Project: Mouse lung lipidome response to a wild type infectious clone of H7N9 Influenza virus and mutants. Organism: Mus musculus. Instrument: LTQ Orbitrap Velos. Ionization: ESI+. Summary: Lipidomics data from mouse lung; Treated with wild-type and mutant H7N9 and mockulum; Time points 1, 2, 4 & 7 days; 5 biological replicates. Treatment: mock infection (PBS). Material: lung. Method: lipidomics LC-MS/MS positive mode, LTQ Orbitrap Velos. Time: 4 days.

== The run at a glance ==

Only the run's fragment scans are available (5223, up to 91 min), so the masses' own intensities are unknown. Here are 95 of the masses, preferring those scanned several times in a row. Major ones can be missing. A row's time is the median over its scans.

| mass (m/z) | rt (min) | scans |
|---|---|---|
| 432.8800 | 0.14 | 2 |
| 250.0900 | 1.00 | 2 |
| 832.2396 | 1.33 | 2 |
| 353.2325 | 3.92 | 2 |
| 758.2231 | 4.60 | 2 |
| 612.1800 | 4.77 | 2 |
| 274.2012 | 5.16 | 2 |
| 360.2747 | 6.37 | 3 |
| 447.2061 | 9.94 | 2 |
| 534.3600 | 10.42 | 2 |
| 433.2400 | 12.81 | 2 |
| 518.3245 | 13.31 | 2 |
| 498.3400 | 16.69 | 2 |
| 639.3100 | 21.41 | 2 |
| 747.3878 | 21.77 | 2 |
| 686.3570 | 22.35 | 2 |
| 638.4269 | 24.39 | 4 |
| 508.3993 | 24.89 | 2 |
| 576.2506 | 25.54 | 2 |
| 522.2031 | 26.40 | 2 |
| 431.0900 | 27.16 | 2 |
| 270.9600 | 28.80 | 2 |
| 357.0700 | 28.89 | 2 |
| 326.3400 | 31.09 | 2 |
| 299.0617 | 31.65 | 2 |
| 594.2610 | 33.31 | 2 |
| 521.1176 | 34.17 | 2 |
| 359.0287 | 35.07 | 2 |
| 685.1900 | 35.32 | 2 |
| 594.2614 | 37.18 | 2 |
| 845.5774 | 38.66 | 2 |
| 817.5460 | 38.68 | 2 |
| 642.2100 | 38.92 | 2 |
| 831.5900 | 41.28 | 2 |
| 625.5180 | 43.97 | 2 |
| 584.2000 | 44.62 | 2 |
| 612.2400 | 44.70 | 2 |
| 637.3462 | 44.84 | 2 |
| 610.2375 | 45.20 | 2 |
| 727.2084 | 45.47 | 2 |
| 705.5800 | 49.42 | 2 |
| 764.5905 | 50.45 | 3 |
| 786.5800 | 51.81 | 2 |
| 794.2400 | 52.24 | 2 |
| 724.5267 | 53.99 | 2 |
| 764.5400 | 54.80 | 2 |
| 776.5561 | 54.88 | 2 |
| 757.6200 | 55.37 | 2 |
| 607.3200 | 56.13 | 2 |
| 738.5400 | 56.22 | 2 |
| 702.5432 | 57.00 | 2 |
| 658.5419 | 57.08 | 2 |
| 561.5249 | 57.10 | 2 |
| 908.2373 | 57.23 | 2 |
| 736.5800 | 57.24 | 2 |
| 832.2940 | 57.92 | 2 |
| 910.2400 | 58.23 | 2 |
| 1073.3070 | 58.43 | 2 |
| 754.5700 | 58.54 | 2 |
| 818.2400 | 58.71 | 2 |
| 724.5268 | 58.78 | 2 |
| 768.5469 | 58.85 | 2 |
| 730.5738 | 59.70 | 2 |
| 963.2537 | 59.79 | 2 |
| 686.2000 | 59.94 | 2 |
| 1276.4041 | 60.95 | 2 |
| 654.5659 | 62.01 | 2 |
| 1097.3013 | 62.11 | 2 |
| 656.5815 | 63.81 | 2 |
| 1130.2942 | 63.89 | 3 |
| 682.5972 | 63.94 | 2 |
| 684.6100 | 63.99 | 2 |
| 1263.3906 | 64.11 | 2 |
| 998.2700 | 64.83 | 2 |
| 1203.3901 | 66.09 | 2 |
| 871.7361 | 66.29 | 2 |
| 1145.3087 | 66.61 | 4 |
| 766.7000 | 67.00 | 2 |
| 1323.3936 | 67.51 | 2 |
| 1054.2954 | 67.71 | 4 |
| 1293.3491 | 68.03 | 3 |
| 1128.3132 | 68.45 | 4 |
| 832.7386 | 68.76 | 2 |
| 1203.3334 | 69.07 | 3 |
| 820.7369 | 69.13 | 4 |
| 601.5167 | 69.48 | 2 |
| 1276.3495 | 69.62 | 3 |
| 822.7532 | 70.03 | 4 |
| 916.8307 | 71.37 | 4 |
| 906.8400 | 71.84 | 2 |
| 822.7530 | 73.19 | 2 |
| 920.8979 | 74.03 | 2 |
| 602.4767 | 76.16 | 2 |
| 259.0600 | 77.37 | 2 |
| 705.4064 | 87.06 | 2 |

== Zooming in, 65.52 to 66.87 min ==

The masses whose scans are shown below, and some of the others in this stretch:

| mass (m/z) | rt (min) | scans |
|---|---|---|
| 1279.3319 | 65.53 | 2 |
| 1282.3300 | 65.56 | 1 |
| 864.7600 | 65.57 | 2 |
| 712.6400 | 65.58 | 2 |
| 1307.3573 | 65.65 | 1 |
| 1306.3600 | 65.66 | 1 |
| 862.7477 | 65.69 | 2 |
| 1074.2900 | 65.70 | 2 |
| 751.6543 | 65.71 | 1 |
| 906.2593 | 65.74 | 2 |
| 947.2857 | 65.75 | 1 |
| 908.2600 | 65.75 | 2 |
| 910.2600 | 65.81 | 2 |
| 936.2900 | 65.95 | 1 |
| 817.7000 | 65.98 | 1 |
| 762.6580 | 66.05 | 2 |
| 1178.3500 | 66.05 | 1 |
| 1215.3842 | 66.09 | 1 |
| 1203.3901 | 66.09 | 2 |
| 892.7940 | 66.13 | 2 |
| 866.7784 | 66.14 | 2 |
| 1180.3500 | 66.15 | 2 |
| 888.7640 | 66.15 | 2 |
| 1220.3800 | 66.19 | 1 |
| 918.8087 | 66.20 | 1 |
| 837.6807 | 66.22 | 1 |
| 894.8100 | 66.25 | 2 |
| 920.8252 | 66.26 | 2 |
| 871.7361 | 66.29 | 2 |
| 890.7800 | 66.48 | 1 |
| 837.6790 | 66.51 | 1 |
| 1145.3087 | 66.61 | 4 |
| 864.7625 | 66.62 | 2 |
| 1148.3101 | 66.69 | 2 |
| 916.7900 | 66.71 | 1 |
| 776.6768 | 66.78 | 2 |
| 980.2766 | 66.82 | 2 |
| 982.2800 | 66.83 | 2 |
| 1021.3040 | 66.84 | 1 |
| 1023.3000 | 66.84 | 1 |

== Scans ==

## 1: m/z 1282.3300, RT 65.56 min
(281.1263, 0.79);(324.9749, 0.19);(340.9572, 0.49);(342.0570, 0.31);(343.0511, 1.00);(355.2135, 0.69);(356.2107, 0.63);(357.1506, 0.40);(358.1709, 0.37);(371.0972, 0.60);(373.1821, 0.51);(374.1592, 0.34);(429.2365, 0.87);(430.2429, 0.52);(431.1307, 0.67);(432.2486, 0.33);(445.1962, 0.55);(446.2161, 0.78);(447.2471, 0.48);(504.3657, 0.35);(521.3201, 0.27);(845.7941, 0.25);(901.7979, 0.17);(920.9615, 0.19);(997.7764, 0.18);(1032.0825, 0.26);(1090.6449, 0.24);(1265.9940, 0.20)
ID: Best ion formula, uncertain: C63H58Cl2N9O17+. Confidence 0.85.

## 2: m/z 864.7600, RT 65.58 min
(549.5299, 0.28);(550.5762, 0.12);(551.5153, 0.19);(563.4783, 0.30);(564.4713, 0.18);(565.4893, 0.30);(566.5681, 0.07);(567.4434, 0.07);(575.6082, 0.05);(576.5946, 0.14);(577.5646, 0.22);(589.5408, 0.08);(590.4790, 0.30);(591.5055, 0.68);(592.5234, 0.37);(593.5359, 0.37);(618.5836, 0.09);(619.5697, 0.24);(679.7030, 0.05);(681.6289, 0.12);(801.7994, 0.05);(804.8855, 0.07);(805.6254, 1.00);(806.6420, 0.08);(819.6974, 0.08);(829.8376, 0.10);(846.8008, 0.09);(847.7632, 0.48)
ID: Best ion formula, uncertain: C53H102NO7+. This ion alone may not settle the call.

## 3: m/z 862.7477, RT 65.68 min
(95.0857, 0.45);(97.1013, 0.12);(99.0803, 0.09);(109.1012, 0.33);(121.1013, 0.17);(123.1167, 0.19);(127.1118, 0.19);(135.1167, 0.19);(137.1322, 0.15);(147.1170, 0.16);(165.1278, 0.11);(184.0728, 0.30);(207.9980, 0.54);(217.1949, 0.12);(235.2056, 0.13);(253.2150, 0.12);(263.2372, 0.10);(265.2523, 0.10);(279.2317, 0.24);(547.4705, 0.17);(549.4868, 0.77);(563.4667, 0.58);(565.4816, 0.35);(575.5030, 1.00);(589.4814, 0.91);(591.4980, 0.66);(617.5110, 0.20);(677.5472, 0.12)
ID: Precursor ion composition C53H100NO7+; no structure assigned.
Peak assignments: 591.4980 C37H67O5+; 589.4814 C37H65O5+; 575.5030 C37H67O4+; 565.4816 C35H65O5+; 563.4667 C35H63O5+; 549.4868 C35H65O4+; 547.4705 C35H63O4+; 279.2317 C18H31O2+; 265.2523 C18H33O+; 263.2372 C18H31O+; 235.2056 C16H27O+; 217.1949 C16H25+; 165.1278 C11H17O+; 147.1170 C11H15+; 137.1322 C10H17+; 135.1167 C10H15+; 127.1118 C8H15O+; 123.1167 C9H15+; 121.1013 C9H13+; 109.1012 C8H13+; 99.0803 C6H11O+; 97.1013 C7H13+; 95.0857 C7H11+

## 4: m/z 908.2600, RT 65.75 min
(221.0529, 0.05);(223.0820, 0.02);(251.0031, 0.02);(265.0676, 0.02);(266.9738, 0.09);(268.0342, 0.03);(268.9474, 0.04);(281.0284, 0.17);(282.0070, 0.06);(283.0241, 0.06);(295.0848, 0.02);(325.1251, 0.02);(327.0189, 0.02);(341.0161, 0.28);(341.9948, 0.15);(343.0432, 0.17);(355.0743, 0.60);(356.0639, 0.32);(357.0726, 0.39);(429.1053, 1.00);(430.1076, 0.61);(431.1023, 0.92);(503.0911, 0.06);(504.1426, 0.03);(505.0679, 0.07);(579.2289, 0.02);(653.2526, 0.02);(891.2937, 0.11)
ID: Likely siloxane background ion. A better scan would help confirm this. Confidence 0.93.

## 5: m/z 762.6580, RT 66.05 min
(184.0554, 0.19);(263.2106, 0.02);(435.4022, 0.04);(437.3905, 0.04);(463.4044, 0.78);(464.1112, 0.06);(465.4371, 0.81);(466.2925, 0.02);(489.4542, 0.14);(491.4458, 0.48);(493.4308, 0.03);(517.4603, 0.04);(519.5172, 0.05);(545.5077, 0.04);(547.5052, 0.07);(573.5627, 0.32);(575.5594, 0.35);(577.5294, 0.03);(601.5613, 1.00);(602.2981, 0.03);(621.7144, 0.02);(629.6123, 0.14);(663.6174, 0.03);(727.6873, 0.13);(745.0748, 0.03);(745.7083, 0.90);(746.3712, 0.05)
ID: Ion formula C47H88NO6+; adduct and structure open. A better scan would help confirm this.

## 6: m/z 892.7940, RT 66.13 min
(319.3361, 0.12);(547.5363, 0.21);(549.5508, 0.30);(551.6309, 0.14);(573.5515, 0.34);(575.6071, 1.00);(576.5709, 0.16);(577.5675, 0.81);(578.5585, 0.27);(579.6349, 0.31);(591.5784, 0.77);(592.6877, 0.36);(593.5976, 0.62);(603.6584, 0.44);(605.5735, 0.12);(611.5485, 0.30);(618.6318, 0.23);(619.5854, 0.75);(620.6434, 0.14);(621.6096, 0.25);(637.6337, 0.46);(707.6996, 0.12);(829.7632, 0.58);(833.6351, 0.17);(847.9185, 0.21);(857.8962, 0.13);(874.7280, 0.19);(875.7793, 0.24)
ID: Best ion formula, uncertain: C55H106NO7+. This ion alone may not settle the call.

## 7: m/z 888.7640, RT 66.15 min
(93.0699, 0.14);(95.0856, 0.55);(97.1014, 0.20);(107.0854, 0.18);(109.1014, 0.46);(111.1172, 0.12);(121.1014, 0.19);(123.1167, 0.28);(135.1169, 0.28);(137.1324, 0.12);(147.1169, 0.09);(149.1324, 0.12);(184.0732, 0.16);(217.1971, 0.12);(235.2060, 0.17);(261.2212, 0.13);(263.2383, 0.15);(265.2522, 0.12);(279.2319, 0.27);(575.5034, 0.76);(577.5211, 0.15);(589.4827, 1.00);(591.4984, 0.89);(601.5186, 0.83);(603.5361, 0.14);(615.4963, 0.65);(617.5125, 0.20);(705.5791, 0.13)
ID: Ion formula C55H102NO7+; adduct and structure open. Confidence 0.96. Class: Glycerolipids.
Peak assignments: 617.5125 C39H69O5+; 615.4963 C39H67O5+; 603.5361 C39H71O4+; 601.5186 C39H69O4+; 591.4984 C37H67O5+; 589.4827 C37H65O5+; 577.5211 C37H69O4+; 575.5034 C37H67O4+; 279.2319 C18H31O2+; 265.2522 C18H33O+; 263.2383 C18H31O+; 261.2212 C18H29O+; 235.2060 C16H27O+; 149.1324 C11H17+; 147.1169 C11H15+; 137.1324 C10H17+; 135.1169 C10H15+; 123.1167 C9H15+; 121.1014 C9H13+; 111.1172 C8H15+; 109.1014 C8H13+; 107.0854 C8H11+; 97.1014 C7H13+; 95.0856 C7H11+; 93.0699 C7H9+

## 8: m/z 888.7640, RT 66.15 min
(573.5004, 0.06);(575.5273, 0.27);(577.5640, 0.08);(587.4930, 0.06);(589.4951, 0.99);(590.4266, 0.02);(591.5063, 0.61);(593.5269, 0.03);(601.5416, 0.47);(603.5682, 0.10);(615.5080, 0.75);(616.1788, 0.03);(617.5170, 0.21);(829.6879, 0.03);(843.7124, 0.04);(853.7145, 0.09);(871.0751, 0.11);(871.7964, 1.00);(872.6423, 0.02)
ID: Best ion formula, uncertain: C55H102NO7+. Confidence 0.56.
Peak assignments: 617.5170 C39H69O5+; 601.5416 C36H73O6+

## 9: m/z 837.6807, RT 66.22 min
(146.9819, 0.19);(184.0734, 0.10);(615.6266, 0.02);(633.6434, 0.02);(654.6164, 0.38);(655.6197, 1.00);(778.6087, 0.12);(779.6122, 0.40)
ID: Ion formula C47H95N2NaO6P+; adduct and structure open. Confidence 0.96.
Peak assignments: 778.6087 C44H86NNaO6P+ (C3H9N lost); 146.9819 C2H5NaO4P+

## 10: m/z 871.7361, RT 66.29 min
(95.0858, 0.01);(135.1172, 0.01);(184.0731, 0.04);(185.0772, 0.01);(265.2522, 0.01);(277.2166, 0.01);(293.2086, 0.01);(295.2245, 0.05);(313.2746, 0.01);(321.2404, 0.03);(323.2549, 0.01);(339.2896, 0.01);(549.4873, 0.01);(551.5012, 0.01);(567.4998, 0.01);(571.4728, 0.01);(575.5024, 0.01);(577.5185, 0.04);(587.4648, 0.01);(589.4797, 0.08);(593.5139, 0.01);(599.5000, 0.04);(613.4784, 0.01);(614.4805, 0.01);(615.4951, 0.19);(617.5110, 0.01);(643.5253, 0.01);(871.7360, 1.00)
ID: Best ion formula, uncertain: C53H100NaO7+.
Peak assignments: 871.7360 C53H100NaO7+ precursor; 617.5110 C37H70NaO5+; 615.4951 C37H68NaO5+; 599.5000 C37H68NaO4+; 589.4797 C35H66NaO5+; 587.4648 C35H64NaO5+; 571.4728 C35H64NaO4+; 339.2896 C21H39O3+; 321.2404 C18H34NaO3+; 313.2746 C19H37O3+; 295.2245 C16H32NaO3+; 293.2086 C16H30NaO3+; 277.2166 C18H29O2+; 95.0858 C7H11+

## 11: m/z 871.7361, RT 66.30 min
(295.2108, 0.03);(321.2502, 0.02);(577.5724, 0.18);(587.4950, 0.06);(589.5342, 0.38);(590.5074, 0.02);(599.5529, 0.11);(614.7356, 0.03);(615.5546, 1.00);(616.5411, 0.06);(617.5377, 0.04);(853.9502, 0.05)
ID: Likely formula C53H100O7 ([M+Na]+, ion C53H100NaO7+). A better scan would help confirm this. Confidence 0.74.
Peak assignments: 615.5546 C37H75O6+

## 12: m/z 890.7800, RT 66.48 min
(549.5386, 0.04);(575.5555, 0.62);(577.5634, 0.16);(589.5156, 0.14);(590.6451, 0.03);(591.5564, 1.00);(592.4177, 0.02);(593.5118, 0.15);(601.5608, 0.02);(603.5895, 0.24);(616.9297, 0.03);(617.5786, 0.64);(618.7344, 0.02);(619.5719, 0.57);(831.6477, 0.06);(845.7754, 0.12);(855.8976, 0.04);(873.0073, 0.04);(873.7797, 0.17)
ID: Ion formula C55H104NO7+; adduct and structure open. A better scan would help confirm this.

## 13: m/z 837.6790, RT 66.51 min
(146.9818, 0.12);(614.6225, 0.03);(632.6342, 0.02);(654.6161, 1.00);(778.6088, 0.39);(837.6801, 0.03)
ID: Probably SM 42:1;O2, C47H95N2O6P, as [M+Na]+. Confidence 0.83.
Peak assignments: 837.6801 C47H95N2NaO6P+ precursor; 778.6088 C44H86NNaO6P+ (C3H9N lost); 146.9818 C2H5NaO4P+

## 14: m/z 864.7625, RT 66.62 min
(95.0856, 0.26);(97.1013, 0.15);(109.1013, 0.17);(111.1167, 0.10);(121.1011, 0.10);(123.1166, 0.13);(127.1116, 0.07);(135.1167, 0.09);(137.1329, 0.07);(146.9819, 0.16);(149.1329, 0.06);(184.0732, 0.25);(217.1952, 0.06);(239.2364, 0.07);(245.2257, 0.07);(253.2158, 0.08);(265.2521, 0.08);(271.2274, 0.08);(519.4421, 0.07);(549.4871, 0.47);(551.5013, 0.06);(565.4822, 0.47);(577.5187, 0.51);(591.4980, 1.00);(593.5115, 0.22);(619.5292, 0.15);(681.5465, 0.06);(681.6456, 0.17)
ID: Best ion formula, uncertain: C53H102NO7+.
Peak assignments: 619.5292 C39H71O5+; 593.5115 C37H69O5+; 591.4980 C37H67O5+; 577.5187 C37H69O4+; 565.4822 C35H65O5+; 551.5013 C35H67O4+; 549.4871 C35H65O4+; 519.4421 C33H59O4+; 271.2274 C16H31O3+; 265.2521 C18H33O+; 253.2158 C16H29O2+; 245.2257 C18H29+; 239.2364 C16H31O+; 217.1952 C16H25+; 149.1329 C11H17+; 137.1329 C10H17+; 135.1167 C10H15+; 127.1116 C8H15O+; 123.1166 C9H15+; 121.1011 C9H13+; 111.1167 C8H15+; 109.1013 C8H13+; 97.1013 C7H13+; 95.0856 C7H11+

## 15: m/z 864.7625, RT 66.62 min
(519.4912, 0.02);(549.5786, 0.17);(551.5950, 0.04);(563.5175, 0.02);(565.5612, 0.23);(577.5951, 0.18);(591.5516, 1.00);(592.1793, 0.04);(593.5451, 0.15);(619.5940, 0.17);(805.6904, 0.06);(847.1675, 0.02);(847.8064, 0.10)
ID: Best ion formula, uncertain: C53H102NO7+. A better scan would help confirm this.

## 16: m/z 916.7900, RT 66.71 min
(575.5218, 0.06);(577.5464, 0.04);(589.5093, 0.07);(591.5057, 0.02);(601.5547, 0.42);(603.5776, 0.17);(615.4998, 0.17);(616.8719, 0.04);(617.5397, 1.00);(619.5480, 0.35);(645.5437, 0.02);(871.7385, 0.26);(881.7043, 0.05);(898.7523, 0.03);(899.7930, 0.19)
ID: Ion formula C57H106NO7+; adduct and structure open. A better scan would help confirm this. Confidence 0.94.
Peak assignments: 899.7930 C57H105NO6+•; 871.7385 C55H99O7+ (C2H7N lost); 619.5480 C36H75O7+; 617.5397 C39H71NO4+•; 615.4998 C39H67O5+; 601.5547 C40H73O3+

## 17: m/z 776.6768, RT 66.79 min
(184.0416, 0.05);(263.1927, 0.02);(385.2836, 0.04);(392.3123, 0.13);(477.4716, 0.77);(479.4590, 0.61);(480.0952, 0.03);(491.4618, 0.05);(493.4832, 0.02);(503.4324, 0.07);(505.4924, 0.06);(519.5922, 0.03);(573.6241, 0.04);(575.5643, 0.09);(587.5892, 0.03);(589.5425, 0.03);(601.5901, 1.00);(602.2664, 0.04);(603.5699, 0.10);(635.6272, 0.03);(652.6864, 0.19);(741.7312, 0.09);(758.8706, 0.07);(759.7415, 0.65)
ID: Best ion formula, uncertain: C48H90NO6+.

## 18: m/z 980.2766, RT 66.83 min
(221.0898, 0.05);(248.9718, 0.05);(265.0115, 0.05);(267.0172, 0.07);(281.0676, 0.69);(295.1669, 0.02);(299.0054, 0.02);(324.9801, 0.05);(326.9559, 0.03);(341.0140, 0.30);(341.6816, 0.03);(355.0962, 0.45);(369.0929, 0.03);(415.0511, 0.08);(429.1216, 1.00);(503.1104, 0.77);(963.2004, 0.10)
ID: Likely siloxane background ion. A better scan would help confirm this. Confidence 0.93.

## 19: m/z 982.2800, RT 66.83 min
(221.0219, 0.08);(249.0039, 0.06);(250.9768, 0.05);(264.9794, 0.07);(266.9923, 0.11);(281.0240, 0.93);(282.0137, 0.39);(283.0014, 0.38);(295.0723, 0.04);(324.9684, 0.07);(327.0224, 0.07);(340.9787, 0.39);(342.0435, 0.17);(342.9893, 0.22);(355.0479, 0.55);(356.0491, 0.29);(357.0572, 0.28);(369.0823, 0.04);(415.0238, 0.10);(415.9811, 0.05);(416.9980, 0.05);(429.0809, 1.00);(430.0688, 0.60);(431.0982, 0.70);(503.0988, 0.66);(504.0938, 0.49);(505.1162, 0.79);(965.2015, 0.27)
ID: Likely siloxane background ion. A better scan would help confirm this. Confidence 0.93.

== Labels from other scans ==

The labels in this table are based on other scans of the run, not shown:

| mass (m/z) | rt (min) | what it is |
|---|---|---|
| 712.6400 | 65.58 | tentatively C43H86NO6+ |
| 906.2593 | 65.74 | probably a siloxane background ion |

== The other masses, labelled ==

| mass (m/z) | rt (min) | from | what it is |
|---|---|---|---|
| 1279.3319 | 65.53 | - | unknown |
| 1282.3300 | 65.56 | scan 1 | tentatively C63H58Cl2N9O17+ |
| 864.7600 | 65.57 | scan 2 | tentatively C53H102NO7+ |
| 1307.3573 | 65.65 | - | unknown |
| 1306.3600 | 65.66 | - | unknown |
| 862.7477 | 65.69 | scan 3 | C53H100NO7+ |
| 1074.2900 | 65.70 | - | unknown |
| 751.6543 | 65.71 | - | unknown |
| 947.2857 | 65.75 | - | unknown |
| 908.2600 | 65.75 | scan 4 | probably a siloxane background ion |
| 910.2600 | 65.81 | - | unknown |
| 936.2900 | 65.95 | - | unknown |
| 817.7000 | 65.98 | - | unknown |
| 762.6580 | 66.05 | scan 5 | probably C47H88NO6+ |
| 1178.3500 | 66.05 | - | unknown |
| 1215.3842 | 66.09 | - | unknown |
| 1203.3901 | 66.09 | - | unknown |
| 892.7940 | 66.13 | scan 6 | tentatively C55H106NO7+ |
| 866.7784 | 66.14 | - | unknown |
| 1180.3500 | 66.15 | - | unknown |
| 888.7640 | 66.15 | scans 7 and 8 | C55H102NO7+ |
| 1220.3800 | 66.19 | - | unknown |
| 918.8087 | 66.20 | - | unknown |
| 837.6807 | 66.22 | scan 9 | C47H95N2NaO6P+ |
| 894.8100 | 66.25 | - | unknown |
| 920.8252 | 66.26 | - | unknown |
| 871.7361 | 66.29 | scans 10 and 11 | probably C53H100O7 [M+Na]+ |
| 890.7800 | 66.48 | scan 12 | probably C55H104NO7+ |
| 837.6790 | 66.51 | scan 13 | likely SM 42:1;O2, C47H95N2O6P [M+Na]+ |
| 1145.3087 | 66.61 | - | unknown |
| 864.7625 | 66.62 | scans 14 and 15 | tentatively C53H102NO7+ |
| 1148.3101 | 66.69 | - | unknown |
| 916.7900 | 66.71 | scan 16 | probably C57H106NO7+ |
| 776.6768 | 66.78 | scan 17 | tentatively C48H90NO6+ |
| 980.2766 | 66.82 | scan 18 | probably a siloxane background ion |
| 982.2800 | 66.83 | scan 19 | probably a siloxane background ion |
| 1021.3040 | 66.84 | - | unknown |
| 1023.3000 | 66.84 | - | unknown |